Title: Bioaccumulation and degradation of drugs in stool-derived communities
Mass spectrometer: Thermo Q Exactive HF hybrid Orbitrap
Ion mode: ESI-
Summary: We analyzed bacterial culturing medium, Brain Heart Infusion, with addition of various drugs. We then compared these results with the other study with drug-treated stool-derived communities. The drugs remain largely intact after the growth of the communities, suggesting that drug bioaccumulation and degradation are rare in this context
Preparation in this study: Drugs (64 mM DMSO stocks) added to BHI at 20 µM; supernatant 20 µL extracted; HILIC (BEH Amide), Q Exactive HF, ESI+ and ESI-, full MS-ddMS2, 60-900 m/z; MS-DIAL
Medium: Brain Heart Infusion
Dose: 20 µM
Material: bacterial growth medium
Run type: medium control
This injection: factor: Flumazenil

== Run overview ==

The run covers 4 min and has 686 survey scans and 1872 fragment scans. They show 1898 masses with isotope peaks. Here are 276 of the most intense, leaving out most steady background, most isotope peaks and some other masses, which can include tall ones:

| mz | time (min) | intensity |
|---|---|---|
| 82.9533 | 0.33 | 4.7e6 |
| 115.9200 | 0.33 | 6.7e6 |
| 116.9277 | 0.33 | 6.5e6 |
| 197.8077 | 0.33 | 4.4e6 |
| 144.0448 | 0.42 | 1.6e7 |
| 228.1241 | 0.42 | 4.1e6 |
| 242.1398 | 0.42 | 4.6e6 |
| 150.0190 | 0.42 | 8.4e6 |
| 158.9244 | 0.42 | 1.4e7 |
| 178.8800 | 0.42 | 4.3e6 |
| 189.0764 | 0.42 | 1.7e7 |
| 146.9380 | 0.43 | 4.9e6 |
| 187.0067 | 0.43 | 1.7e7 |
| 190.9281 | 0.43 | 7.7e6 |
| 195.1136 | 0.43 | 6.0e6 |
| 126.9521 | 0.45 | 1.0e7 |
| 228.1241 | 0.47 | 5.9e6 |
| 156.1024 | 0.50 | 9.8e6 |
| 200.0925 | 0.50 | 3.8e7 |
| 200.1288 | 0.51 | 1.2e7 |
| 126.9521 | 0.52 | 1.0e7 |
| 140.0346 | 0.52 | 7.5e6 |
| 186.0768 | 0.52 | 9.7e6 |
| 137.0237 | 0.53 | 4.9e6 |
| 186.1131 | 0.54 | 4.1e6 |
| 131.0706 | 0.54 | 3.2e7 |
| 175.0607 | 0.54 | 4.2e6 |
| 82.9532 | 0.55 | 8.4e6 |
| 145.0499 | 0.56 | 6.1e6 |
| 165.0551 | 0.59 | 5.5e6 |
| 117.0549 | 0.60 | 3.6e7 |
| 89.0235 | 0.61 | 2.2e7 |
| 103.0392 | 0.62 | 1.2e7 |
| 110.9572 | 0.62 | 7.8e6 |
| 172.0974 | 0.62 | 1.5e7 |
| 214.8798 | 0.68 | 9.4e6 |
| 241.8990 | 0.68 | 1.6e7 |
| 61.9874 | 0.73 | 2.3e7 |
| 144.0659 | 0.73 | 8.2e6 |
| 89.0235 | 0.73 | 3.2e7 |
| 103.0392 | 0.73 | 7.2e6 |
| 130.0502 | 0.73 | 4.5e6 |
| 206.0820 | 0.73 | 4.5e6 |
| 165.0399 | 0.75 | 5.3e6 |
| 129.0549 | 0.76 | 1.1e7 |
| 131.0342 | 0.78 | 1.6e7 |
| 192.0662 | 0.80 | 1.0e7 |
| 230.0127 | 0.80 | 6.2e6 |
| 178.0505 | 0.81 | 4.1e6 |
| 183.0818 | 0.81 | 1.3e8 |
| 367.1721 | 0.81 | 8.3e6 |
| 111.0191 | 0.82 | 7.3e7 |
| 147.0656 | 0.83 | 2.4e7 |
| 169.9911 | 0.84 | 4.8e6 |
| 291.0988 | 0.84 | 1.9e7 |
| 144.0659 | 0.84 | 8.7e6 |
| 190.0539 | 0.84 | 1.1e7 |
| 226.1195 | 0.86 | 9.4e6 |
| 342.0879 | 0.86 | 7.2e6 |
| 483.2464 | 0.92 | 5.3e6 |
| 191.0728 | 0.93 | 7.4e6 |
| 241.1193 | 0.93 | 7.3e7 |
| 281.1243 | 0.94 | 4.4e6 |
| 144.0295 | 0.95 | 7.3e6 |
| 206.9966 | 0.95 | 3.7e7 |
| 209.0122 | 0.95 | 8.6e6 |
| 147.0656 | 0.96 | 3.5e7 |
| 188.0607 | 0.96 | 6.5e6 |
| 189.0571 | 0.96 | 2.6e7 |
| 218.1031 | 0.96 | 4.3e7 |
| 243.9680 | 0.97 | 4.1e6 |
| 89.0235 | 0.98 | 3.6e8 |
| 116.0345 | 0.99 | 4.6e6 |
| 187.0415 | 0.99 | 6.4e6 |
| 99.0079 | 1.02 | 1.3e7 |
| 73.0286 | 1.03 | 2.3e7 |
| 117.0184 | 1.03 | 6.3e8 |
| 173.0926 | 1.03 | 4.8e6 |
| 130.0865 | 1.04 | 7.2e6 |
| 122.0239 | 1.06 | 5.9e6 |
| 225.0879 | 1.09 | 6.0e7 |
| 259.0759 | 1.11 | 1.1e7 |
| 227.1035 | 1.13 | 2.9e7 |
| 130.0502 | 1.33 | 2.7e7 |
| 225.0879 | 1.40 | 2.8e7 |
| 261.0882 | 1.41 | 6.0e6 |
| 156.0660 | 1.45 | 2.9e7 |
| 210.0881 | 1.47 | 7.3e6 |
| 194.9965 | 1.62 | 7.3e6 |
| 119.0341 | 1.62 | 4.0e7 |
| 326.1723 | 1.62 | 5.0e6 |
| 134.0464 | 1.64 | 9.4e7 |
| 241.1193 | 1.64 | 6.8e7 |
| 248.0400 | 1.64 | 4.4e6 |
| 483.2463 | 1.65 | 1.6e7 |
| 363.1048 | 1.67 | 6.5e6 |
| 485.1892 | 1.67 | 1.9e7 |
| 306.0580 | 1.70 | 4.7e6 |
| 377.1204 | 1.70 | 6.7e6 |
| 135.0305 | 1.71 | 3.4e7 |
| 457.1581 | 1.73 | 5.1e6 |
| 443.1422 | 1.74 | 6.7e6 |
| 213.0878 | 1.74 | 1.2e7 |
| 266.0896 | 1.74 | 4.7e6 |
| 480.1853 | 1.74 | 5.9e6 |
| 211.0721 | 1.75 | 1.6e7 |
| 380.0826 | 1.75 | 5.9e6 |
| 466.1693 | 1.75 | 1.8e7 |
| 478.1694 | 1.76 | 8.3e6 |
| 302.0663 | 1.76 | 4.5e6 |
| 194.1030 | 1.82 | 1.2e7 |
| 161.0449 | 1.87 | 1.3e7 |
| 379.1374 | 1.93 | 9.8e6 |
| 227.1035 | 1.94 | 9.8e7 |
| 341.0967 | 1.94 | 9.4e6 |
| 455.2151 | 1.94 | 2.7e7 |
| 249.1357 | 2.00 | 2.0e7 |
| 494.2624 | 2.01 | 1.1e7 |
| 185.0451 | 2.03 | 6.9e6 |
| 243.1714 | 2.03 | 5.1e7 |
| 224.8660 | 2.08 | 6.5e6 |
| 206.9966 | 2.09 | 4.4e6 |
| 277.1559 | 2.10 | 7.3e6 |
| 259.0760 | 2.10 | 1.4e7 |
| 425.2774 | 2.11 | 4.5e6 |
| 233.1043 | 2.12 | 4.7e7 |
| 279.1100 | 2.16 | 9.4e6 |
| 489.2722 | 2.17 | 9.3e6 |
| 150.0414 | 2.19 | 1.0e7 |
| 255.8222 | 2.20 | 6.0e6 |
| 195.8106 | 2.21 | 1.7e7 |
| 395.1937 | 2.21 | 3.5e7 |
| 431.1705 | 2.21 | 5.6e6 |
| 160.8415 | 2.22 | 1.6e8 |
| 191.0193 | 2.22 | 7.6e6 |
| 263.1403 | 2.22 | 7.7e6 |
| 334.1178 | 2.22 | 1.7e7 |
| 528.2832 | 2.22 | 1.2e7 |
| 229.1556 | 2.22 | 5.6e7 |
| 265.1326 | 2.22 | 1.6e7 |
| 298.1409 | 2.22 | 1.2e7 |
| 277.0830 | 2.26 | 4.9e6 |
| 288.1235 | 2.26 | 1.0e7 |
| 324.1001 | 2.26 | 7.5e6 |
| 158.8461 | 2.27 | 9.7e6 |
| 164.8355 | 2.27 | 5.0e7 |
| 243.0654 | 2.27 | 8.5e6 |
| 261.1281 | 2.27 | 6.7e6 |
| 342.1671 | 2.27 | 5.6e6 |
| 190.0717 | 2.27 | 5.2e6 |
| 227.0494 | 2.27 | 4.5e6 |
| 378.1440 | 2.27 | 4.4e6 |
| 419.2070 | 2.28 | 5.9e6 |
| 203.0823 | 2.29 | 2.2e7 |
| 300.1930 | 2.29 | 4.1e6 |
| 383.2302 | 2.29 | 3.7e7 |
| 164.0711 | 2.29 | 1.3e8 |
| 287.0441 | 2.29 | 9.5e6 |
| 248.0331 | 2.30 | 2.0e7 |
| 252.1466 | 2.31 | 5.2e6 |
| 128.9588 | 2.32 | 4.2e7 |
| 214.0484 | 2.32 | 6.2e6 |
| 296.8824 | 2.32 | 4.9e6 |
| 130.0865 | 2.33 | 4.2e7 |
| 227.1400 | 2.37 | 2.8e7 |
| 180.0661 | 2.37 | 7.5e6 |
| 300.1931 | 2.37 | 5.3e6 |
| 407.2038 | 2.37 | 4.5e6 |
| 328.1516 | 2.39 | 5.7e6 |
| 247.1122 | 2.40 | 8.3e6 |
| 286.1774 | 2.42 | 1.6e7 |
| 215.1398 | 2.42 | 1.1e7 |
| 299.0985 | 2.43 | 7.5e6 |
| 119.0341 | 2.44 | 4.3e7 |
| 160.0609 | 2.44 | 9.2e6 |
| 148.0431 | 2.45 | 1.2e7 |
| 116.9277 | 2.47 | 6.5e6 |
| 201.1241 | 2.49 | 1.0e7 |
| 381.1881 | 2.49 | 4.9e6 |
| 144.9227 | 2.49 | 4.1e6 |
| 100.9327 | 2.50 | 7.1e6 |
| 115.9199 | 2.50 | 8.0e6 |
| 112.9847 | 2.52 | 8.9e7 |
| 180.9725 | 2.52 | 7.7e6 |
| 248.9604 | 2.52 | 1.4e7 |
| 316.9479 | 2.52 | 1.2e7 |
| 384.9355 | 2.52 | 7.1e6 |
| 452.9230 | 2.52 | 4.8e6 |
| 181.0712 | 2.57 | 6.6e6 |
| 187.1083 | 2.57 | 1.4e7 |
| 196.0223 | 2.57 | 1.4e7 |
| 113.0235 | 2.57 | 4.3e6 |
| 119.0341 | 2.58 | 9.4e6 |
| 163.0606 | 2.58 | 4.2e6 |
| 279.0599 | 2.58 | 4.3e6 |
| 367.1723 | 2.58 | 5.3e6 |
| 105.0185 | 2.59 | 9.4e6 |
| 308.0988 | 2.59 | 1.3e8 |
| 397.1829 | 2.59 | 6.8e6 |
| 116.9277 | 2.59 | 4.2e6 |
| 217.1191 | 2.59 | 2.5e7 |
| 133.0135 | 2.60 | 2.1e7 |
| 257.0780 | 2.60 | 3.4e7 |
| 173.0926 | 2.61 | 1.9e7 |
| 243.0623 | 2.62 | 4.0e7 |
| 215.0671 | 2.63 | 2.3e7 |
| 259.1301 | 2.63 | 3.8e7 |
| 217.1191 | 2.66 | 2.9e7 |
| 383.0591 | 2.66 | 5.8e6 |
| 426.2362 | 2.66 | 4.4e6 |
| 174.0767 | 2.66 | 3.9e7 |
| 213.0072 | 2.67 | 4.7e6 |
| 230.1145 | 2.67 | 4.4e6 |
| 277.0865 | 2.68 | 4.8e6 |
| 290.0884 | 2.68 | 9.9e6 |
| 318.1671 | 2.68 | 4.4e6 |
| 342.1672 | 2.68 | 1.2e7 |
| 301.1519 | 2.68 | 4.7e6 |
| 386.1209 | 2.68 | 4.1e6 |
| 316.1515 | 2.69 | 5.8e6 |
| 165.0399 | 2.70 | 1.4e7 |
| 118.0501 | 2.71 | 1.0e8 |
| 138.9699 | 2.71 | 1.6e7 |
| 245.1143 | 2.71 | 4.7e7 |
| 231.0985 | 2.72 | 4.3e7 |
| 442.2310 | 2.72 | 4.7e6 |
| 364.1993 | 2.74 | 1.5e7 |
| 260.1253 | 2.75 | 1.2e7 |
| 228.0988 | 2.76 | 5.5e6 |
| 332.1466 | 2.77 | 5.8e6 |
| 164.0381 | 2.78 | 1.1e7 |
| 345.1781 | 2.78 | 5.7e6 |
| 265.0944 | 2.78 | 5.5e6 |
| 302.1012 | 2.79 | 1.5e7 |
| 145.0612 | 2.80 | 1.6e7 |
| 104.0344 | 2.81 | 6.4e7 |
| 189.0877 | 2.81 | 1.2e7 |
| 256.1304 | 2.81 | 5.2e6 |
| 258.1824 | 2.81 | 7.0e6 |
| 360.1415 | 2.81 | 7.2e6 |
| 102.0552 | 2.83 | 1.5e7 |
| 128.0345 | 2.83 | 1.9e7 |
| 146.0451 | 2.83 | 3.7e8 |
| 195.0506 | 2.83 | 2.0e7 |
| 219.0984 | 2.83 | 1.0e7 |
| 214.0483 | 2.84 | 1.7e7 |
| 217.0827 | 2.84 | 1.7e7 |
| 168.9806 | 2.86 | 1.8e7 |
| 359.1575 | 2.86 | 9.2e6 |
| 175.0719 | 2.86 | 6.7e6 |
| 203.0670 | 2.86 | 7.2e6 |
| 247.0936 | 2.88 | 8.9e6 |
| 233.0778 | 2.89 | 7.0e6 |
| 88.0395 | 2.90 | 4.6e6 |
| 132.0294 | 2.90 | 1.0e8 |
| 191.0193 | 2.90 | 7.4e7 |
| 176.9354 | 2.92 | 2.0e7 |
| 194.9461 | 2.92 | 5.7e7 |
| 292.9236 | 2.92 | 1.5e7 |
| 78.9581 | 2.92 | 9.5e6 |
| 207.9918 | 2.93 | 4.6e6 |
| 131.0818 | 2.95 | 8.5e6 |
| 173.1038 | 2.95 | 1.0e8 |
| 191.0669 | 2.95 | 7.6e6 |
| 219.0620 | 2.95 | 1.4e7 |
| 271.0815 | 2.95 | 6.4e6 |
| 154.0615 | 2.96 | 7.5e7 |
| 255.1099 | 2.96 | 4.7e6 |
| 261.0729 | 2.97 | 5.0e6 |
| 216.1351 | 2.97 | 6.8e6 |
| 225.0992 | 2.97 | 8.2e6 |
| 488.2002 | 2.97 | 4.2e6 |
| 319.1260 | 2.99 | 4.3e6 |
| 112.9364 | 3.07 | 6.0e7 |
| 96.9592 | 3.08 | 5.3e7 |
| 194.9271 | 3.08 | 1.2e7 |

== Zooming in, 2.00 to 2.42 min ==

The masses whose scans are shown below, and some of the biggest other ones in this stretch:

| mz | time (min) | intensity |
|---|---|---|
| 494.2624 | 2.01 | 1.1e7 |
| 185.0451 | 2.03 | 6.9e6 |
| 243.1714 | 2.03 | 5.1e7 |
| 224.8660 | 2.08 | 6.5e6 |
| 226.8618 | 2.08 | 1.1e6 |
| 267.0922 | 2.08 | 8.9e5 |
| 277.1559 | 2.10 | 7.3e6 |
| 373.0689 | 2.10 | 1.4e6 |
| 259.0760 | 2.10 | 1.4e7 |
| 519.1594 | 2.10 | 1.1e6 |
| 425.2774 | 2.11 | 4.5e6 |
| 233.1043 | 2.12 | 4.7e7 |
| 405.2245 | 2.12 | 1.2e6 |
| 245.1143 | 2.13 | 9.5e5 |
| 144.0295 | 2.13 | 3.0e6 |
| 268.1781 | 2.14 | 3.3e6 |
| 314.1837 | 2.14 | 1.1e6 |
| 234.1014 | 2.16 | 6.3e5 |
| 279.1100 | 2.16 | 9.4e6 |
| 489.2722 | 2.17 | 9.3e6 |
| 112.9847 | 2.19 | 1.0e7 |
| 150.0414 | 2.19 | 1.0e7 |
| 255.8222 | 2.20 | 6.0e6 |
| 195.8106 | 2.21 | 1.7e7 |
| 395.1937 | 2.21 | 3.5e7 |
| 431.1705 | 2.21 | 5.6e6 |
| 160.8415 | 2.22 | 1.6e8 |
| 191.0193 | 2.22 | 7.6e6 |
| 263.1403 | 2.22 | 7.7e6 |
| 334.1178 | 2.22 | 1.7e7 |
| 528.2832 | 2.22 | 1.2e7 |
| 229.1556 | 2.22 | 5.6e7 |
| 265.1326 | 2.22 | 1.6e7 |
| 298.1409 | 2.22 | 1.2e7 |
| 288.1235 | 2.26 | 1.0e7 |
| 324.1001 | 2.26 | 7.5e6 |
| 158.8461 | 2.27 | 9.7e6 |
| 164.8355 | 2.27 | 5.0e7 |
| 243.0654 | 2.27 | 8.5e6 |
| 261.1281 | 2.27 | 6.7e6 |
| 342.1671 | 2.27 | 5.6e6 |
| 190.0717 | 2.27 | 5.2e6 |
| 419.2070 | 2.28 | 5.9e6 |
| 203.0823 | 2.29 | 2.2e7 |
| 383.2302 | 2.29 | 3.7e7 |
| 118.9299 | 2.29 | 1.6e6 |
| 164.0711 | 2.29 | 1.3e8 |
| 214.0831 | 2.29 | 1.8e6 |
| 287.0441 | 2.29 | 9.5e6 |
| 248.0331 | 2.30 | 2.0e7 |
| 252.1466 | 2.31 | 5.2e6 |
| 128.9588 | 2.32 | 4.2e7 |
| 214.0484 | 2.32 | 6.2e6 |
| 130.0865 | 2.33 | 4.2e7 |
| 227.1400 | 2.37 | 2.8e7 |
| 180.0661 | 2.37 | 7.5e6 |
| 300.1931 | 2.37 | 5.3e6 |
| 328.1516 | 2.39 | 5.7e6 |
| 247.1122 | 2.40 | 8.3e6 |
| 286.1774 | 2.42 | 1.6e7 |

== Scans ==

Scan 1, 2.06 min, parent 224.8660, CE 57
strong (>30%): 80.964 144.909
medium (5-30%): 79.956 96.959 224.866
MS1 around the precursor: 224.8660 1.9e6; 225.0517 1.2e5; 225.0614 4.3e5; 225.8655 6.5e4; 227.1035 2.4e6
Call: Likely inorganic or metal-containing ion.

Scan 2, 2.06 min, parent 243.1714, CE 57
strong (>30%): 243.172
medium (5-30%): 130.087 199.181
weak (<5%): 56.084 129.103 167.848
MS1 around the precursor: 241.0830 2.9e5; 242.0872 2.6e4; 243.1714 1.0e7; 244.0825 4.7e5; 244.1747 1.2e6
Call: C12H23N2O3-; most likely C12H24N2O3 as [M-H]-. No structure assigned.
Annotated peaks: m/z 129.103 C6H13N2O-; m/z 130.087 C6H12NO2-; m/z 199.181 C11H23N2O- (loss of CO2); m/z 243.172 C12H23N2O3- precursor

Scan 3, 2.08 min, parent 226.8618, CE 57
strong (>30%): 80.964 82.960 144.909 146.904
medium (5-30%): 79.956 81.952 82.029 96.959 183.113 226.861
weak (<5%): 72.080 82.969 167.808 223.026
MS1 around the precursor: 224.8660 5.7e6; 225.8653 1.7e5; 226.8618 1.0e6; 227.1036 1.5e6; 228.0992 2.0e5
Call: Likely inorganic or metal-containing ion. The spectrum may be mixed.

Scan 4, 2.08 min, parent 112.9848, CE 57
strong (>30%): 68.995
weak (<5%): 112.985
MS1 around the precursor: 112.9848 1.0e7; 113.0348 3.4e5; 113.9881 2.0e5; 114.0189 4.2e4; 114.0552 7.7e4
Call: Likely Trifluoroacetic acid, O=C(O)C(F)(F)F (C2HF3O2, [M-H]-). Class: Carboxylic acids and derivatives. A better scan would help confirm this.
Candidates for C2HF3O2 [M-H]-, with the chance of each: Trifluoroacetic acid, O=C(O)C(F)(F)F (77%); other (23%)
Annotated peaks: m/z 68.995 CF3- (loss of CO2); m/z 112.985 C2F3O2- precursor

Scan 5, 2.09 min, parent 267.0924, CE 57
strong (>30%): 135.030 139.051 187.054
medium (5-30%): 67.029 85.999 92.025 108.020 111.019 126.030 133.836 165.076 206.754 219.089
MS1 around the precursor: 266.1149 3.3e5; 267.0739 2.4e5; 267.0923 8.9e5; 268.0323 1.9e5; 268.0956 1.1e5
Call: Ion formula probably C11H15N4O2S-.
Candidates for C11H16N4O2S [M-H]-, with the chance of each: CSCCC1NC(=O)C(Cc2cnc[nH]2)NC1=O (in silico) (14%); other (86%)
Annotated peaks: m/z 67.029 C3H3N2-; m/z 92.025 C4H2N3-; m/z 108.020 C4H2N3O-; m/z 111.019 C4H3N2O2-; m/z 126.030 C4H4N3O2-; m/z 135.030 C5H3N4O-; m/z 139.051 C6H7N2O2-; m/z 165.076 C7H9N4O-; m/z 187.054 C7H11N2O2S- (loss of C4H4N2); m/z 219.089 C10H11N4O2- (loss of CH4S)

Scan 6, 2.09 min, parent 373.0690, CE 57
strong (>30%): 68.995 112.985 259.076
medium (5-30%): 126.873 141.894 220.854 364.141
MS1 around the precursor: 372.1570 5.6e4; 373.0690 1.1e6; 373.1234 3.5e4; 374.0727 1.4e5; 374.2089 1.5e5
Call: The ion is C12H16F3N2O6S-. Class: Carboxylic acids and derivatives. This ion alone may not settle the call.
Annotated peaks: m/z 68.995 CF3-

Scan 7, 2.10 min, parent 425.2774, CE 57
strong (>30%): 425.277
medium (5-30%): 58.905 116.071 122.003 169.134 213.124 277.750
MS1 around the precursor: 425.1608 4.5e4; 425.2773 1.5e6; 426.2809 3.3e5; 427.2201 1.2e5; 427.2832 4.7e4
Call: C21H37N4O5-; most likely C21H38N4O5 as [M-H]-. No structure assigned.
Candidates for C21H38N4O5 [M-H]-, with the chance of each: CC(C)CC(NC(=O)C(N)C(C)C)C(=O)N1CCCC1C(=O)NC(C(=O)O)C(C)C (11%); CCC(C)C(NC(=O)C(N)C(C)C)C(=O)N1CCCC1C(=O)NC(C(=O)O)C(C)C (in silico) (5%); CC(C)CC(N)C(=O)NC(C(=O)N1CCCC1C(=O)NC(C(=O)O)C(C)C)C(C)C (in silico) (4%); CCC(C)C(N)C(=O)NC(C(=O)N1CCCC1C(=O)NC(C(=O)O)C(C)C)C(C)C (in silico) (3%); other (77%)
Annotated peaks: m/z 116.071 C5H10NO2-; m/z 169.134 C9H17N2O-; m/z 213.124 C10H17N2O3-; m/z 425.277 C21H37N4O5- precursor

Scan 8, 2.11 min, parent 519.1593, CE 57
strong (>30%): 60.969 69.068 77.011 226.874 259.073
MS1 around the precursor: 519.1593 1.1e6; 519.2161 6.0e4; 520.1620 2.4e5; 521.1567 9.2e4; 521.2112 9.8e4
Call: The ion is C20H31N4O8S2-. This ion alone may not settle the call.

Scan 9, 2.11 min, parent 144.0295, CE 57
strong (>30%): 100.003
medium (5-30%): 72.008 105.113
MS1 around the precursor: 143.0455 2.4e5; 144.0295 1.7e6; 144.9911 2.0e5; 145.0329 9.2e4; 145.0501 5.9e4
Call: C5H6NO4-; most likely C5H7NO4 as [M-H]-. No structure assigned.
Candidates for C5H7NO4 [M-H]-, with the chance of each: 4,6-dihydroxypiperidine-2,3-dione, O=C1NC(O)CC(O)C1=O (11%); other (89%)
Annotated peaks: m/z 72.008 C2H2NO2- (loss of C3H4O2); m/z 100.003 C3H2NO3- (loss of C2H4O)

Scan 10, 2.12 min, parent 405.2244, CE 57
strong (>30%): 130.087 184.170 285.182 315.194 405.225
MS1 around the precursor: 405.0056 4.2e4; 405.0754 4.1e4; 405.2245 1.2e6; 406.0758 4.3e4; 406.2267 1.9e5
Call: C18H33N2O8-; most likely C18H34N2O8 as [M-H]-. No structure assigned. A better scan would help confirm this.
Annotated peaks: m/z 130.087 C6H12NO2-; m/z 184.170 C11H22NO-; m/z 285.182 C14H25N2O4-; m/z 405.225 C18H33N2O8- precursor

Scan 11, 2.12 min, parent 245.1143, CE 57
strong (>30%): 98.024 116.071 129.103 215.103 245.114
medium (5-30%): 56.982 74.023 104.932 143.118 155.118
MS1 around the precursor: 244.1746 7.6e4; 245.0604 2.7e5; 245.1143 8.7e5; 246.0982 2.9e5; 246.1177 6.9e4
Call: C10H17N2O5-; most likely C10H18N2O5 as [M-H]-. No structure assigned. Class: Carboxylic acids and derivatives.
Candidates for C10H18N2O5 [M-H]-, with the chance of each: CC(=O)NC(CO)C(=O)NC(C(=O)O)C(C)C (in silico) (17%); other (83%)
Annotated peaks: m/z 74.023 C2H4NO2-; m/z 98.024 C4H4NO2-; m/z 116.071 C5H10NO2-; m/z 129.103 C6H13N2O-; m/z 143.118 C7H15N2O-; m/z 155.118 C8H15N2O- (loss of C2H2O4); m/z 215.103 C9H15N2O4- (loss of CH2O); m/z 245.114 C10H17N2O5- precursor

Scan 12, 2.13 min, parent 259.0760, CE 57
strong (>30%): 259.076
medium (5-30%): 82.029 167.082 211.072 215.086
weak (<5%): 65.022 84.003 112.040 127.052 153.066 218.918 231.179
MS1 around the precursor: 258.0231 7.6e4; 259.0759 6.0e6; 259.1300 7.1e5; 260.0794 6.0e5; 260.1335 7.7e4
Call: [M-H]- of C10H16N2O4S; probably PyroGlu-Met, CSCCC(NC(=O)C1CCC(=O)N1)C(=O)O or a near isomer. Class: Carboxylic acids and derivatives.
Annotated peaks: m/z 82.029 C4H4NO-; m/z 112.040 C5H6NO2-; m/z 127.052 C5H7N2O2-; m/z 153.066 C7H9N2O2-; m/z 167.082 C8H11N2O2- (loss of C2H4O2S); m/z 211.072 C9H11N2O4- (loss of CH4S); m/z 215.086 C9H15N2O2S- (loss of CO2); m/z 259.076 C10H15N2O4S- precursor

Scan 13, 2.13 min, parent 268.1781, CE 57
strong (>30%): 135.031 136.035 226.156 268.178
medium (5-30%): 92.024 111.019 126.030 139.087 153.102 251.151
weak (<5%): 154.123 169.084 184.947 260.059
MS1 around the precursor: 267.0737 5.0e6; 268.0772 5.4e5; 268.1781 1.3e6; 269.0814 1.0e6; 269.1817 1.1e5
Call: C12H22N5O2-; most likely C12H23N5O2 as [M-H]-. No structure assigned.
Candidates for C12H23N5O2 [M-H]-, with the chance of each: cyclo(L-Leu-Arg), CC(C)CC1NC(=O)C(CCCNC(=N)N)NC1=O (31%); CCC(C)C1NC(=O)C(CCCNC(=N)N)NC1=O (in silico) (4%); other (65%)
Annotated peaks: m/z 92.024 C4H2N3-; m/z 111.019 C4H3N2O2-; m/z 126.030 C4H4N3O2-; m/z 135.031 C5H3N4O-; m/z 139.087 C7H11N2O-; m/z 153.102 C8H13N2O-; m/z 154.123 C9H16NO-; m/z 226.156 C11H20N3O2- (loss of CH2N2); m/z 251.151 C12H19N4O2- (loss of NH3); m/z 268.178 C12H22N5O2- precursor

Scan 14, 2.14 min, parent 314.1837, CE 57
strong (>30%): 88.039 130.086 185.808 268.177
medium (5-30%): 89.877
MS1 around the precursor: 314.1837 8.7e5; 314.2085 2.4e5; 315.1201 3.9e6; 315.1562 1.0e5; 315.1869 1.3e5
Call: Elutes with scan 13, and the two masses fit one molecule, C12H23N5O2, as [M-H]- there and [M+HCOO]- here. Going by this scan only: Mass differences fit CH2O2 to 268.177. Candidate ion formulas, none certain: C12H28NO8- 0.29. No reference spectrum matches.

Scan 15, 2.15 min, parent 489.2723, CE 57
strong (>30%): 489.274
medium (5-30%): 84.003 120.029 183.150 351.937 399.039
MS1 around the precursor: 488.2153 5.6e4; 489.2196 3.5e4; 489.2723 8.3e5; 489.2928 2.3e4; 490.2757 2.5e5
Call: Ion formula probably C25H37N4O6-. A better scan would help confirm this.

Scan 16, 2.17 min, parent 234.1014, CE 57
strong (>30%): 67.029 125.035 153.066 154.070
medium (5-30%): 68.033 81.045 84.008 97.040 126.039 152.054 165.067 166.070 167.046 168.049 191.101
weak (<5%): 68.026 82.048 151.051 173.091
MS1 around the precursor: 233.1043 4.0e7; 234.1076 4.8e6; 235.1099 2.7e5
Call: No confident formula. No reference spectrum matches. The spectrum may be mixed.

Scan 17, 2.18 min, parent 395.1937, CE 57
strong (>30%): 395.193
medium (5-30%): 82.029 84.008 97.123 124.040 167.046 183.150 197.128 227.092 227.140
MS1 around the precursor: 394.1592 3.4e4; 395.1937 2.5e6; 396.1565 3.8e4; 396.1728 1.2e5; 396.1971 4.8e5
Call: C18H27N4O6-; most likely C18H28N4O6 as [M-H]-. No structure assigned. Class: Polypeptides.
Candidates for C18H28N4O6 [M-H]-, with the chance of each: CCC(C)C(NC(=O)C1CCCN1C(=O)CNC(=O)C1CCC(=O)N1)C(=O)O (in silico) (11%); CC(C)CC(NC(=O)C1CCCN1C(=O)CNC(=O)C1CCC(=O)N1)C(=O)O (in silico) (6%); other (83%)
Annotated peaks: m/z 82.029 C4H4NO-; m/z 84.008 C3H2NO2-; m/z 124.040 C6H6NO2-; m/z 167.046 C7H7N2O3-; m/z 183.150 C10H19N2O-; m/z 197.128 C10H17N2O2-; m/z 227.092 C11H15O5-; m/z 227.140 C11H19N2O3-; m/z 395.193 C18H27N4O6- precursor

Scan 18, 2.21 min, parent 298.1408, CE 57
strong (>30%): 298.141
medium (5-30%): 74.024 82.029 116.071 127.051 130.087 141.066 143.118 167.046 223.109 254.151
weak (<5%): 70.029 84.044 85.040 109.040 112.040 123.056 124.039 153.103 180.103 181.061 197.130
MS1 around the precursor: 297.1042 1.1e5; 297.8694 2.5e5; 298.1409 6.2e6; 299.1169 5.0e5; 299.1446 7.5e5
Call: The ion is C13H20N3O5-. May be an in-source fragment.
Annotated peaks: m/z 70.029 C3H4NO-; m/z 74.024 C2H4NO2-; m/z 82.029 C4H4NO-; m/z 84.044 C4H6NO-; m/z 85.040 C3H5N2O-; m/z 109.040 C5H5N2O-; m/z 112.040 C5H6NO2-; m/z 116.071 C5H10NO2-; m/z 123.056 C6H7N2O-; m/z 124.039 C6H6NO2-; m/z 127.051 C5H7N2O2-; m/z 130.087 C6H12NO2-; m/z 141.066 C6H9N2O2-; m/z 143.118 C7H15N2O-; m/z 153.103 C8H13N2O-; m/z 167.046 C7H7N2O3-; m/z 180.103 C10H14NO2-; m/z 181.061 C8H9N2O3-; m/z 197.130 C10H17N2O2-; m/z 223.109 C11H15N2O3- (loss of C2H5NO2); m/z 254.151 C12H20N3O3- (loss of CO2); m/z 298.141 C13H20N3O5- precursor

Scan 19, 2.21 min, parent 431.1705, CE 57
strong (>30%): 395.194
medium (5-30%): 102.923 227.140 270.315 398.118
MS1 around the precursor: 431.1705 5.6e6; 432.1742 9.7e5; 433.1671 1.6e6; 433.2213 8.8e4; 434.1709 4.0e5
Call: Comes out with scan 17, and the two masses fit one molecule, C18H28N4O6, as [M-H]- there and [M+Cl]- here. The ion is then C18H28ClN4O6-.
Annotated peaks: m/z 227.140 C11H19N2O3-; m/z 395.194 C18H27N4O6- (loss of HCl)

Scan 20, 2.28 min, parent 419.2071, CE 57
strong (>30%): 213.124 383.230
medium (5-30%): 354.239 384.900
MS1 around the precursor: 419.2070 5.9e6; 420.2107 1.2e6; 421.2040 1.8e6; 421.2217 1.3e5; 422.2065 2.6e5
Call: C18H32ClN4O5-; most likely C18H32N4O5 as [M+Cl]-. No structure assigned. Class: Polypeptides. This ion alone may not settle the call.
Annotated peaks: m/z 213.124 C10H17N2O3-; m/z 354.239 C18H32N3O4- (loss of ClNO); m/z 383.230 C18H31N4O5- (loss of HCl)

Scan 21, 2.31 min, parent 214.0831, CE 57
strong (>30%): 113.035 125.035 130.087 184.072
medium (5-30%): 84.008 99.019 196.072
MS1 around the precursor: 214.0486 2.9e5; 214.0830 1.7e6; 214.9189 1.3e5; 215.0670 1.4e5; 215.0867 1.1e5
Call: Ion formula probably C8H12N3O4-.
Annotated peaks: m/z 84.008 C3H2NO2-; m/z 99.019 C3H3N2O2-; m/z 113.035 C4H5N2O2-; m/z 125.035 C5H5N2O2- (loss of C3H7NO2); m/z 130.087 C6H12NO2- (loss of C2N2O2); m/z 184.072 C7H10N3O3- (loss of CH2O); m/z 196.072 C8H10N3O3- (loss of H2O)

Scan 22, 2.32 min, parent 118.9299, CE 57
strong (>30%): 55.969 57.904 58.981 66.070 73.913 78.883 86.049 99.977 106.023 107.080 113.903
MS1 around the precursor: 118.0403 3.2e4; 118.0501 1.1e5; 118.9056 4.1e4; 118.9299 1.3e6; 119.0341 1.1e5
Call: Likely inorganic or metal-containing ion.

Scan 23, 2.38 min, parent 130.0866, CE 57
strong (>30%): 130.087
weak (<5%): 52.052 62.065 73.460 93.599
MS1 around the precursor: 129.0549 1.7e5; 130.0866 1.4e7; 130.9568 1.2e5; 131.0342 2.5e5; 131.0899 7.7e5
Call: Ion formula probably C6H12NO2-. A better scan would help confirm this.

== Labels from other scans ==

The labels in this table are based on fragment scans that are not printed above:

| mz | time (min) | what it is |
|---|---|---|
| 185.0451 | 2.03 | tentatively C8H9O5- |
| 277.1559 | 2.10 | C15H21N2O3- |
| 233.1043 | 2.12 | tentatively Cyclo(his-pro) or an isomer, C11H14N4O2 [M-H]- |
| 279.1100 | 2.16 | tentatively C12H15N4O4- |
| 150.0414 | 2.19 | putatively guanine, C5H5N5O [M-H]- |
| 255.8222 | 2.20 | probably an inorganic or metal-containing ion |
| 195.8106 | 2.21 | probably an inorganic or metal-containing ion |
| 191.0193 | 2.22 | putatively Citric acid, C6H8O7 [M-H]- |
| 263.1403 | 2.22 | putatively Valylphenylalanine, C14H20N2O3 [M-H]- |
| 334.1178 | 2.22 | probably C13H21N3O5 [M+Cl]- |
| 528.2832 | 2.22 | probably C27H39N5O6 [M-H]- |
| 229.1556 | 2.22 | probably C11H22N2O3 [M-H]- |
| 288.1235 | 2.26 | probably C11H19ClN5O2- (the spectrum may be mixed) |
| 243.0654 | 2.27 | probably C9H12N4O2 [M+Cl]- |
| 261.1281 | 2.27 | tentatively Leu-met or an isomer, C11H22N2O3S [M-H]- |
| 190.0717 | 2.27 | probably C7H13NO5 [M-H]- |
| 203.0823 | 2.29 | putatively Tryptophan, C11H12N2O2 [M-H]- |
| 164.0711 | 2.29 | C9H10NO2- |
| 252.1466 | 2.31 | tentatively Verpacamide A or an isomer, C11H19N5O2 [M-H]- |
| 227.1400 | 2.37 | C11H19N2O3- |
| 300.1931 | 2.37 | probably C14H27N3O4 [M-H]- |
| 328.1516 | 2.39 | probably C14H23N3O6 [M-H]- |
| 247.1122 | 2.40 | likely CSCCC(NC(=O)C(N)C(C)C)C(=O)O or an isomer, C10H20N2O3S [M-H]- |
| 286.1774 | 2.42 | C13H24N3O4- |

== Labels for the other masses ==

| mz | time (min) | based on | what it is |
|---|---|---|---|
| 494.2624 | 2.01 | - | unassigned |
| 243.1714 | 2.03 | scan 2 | probably C12H24N2O3 [M-H]- |
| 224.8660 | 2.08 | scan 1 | probably an inorganic or metal-containing ion |
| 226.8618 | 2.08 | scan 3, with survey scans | probably an isotope peak of 224.8660 |
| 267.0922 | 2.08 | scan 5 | tentatively C11H15N4O2S- |
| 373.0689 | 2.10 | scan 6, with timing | probably [M+CF3COO]- of the molecule that gives 259.0760 (likely PyroGlu-Met or an isomer) |
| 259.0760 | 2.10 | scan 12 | likely PyroGlu-Met or an isomer, C10H16N2O4S [M-H]- |
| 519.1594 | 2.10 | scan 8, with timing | probably [2M-H]- of the molecule that gives 259.0760 (likely PyroGlu-Met or an isomer) |
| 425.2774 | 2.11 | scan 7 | probably C21H38N4O5 [M-H]- |
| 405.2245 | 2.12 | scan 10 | probably C18H34N2O8 [M-H]- |
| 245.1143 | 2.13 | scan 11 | probably C10H18N2O5 [M-H]- |
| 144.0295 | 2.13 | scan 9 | probably C5H7NO4 [M-H]- |
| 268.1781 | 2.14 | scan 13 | probably C12H23N5O2 [M-H]- |
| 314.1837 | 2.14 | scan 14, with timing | probably [M+HCOO]- of the molecule that gives 268.1781 (C12H23N5O2) |
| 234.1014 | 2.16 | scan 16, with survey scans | probably an isotope peak of 233.1043 |
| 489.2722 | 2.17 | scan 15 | tentatively C25H37N4O6- |
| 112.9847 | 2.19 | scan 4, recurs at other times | likely Trifluoroacetic acid, C2HF3O2 [M-H]-, usually a lab contaminant (perhaps background, or a peak's tail) |
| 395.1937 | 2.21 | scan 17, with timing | probably [M-H]- of the molecule that gives 431.1705 (C18H28N4O6) |
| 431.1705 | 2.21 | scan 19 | probably C18H28N4O6 [M+Cl]- |
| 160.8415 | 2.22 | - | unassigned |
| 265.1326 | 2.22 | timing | probably [M+Cl]- of the molecule that gives 229.1556 (C11H22N2O3) |
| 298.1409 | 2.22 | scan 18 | C13H20N3O5- |
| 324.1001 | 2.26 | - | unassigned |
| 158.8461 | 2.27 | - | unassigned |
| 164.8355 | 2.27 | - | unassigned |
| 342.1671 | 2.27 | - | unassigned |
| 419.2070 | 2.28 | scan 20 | probably C18H32N4O5 [M+Cl]- |
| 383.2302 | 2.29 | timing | probably [M-H]- of the molecule that gives 419.2070 (C18H32N4O5) |
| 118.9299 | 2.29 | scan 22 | probably an inorganic or metal-containing ion |
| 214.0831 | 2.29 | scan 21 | tentatively C8H12N3O4- |
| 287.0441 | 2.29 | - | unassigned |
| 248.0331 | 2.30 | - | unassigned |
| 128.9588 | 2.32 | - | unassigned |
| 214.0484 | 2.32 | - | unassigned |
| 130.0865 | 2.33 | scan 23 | tentatively C6H12NO2- |
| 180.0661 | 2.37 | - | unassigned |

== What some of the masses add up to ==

- At 2.10 min, 3 masses probably come from one molecule, likely PyroGlu-Met or an isomer (C10H16N2O4S): 259.0760 [M-H]-, 373.0689 [M+CF3COO]- and 519.1594 [2M-H]-.
- At 2.14 min, 2 masses probably come from one molecule, C12H23N5O2: 268.1781 [M-H]- and 314.1837 [M+HCOO]-.
- At 2.21 min, 2 masses probably come from one molecule, C18H28N4O6: 431.1705 [M+Cl]- and 395.1937 [M-H]-.
- At 2.22 min, 2 masses probably come from one molecule, C11H22N2O3: 229.1556 [M-H]- and 265.1326 [M+Cl]-.
- At 2.28 min, 2 masses probably come from one molecule, C18H32N4O5: 419.2070 [M+Cl]- and 383.2302 [M-H]-.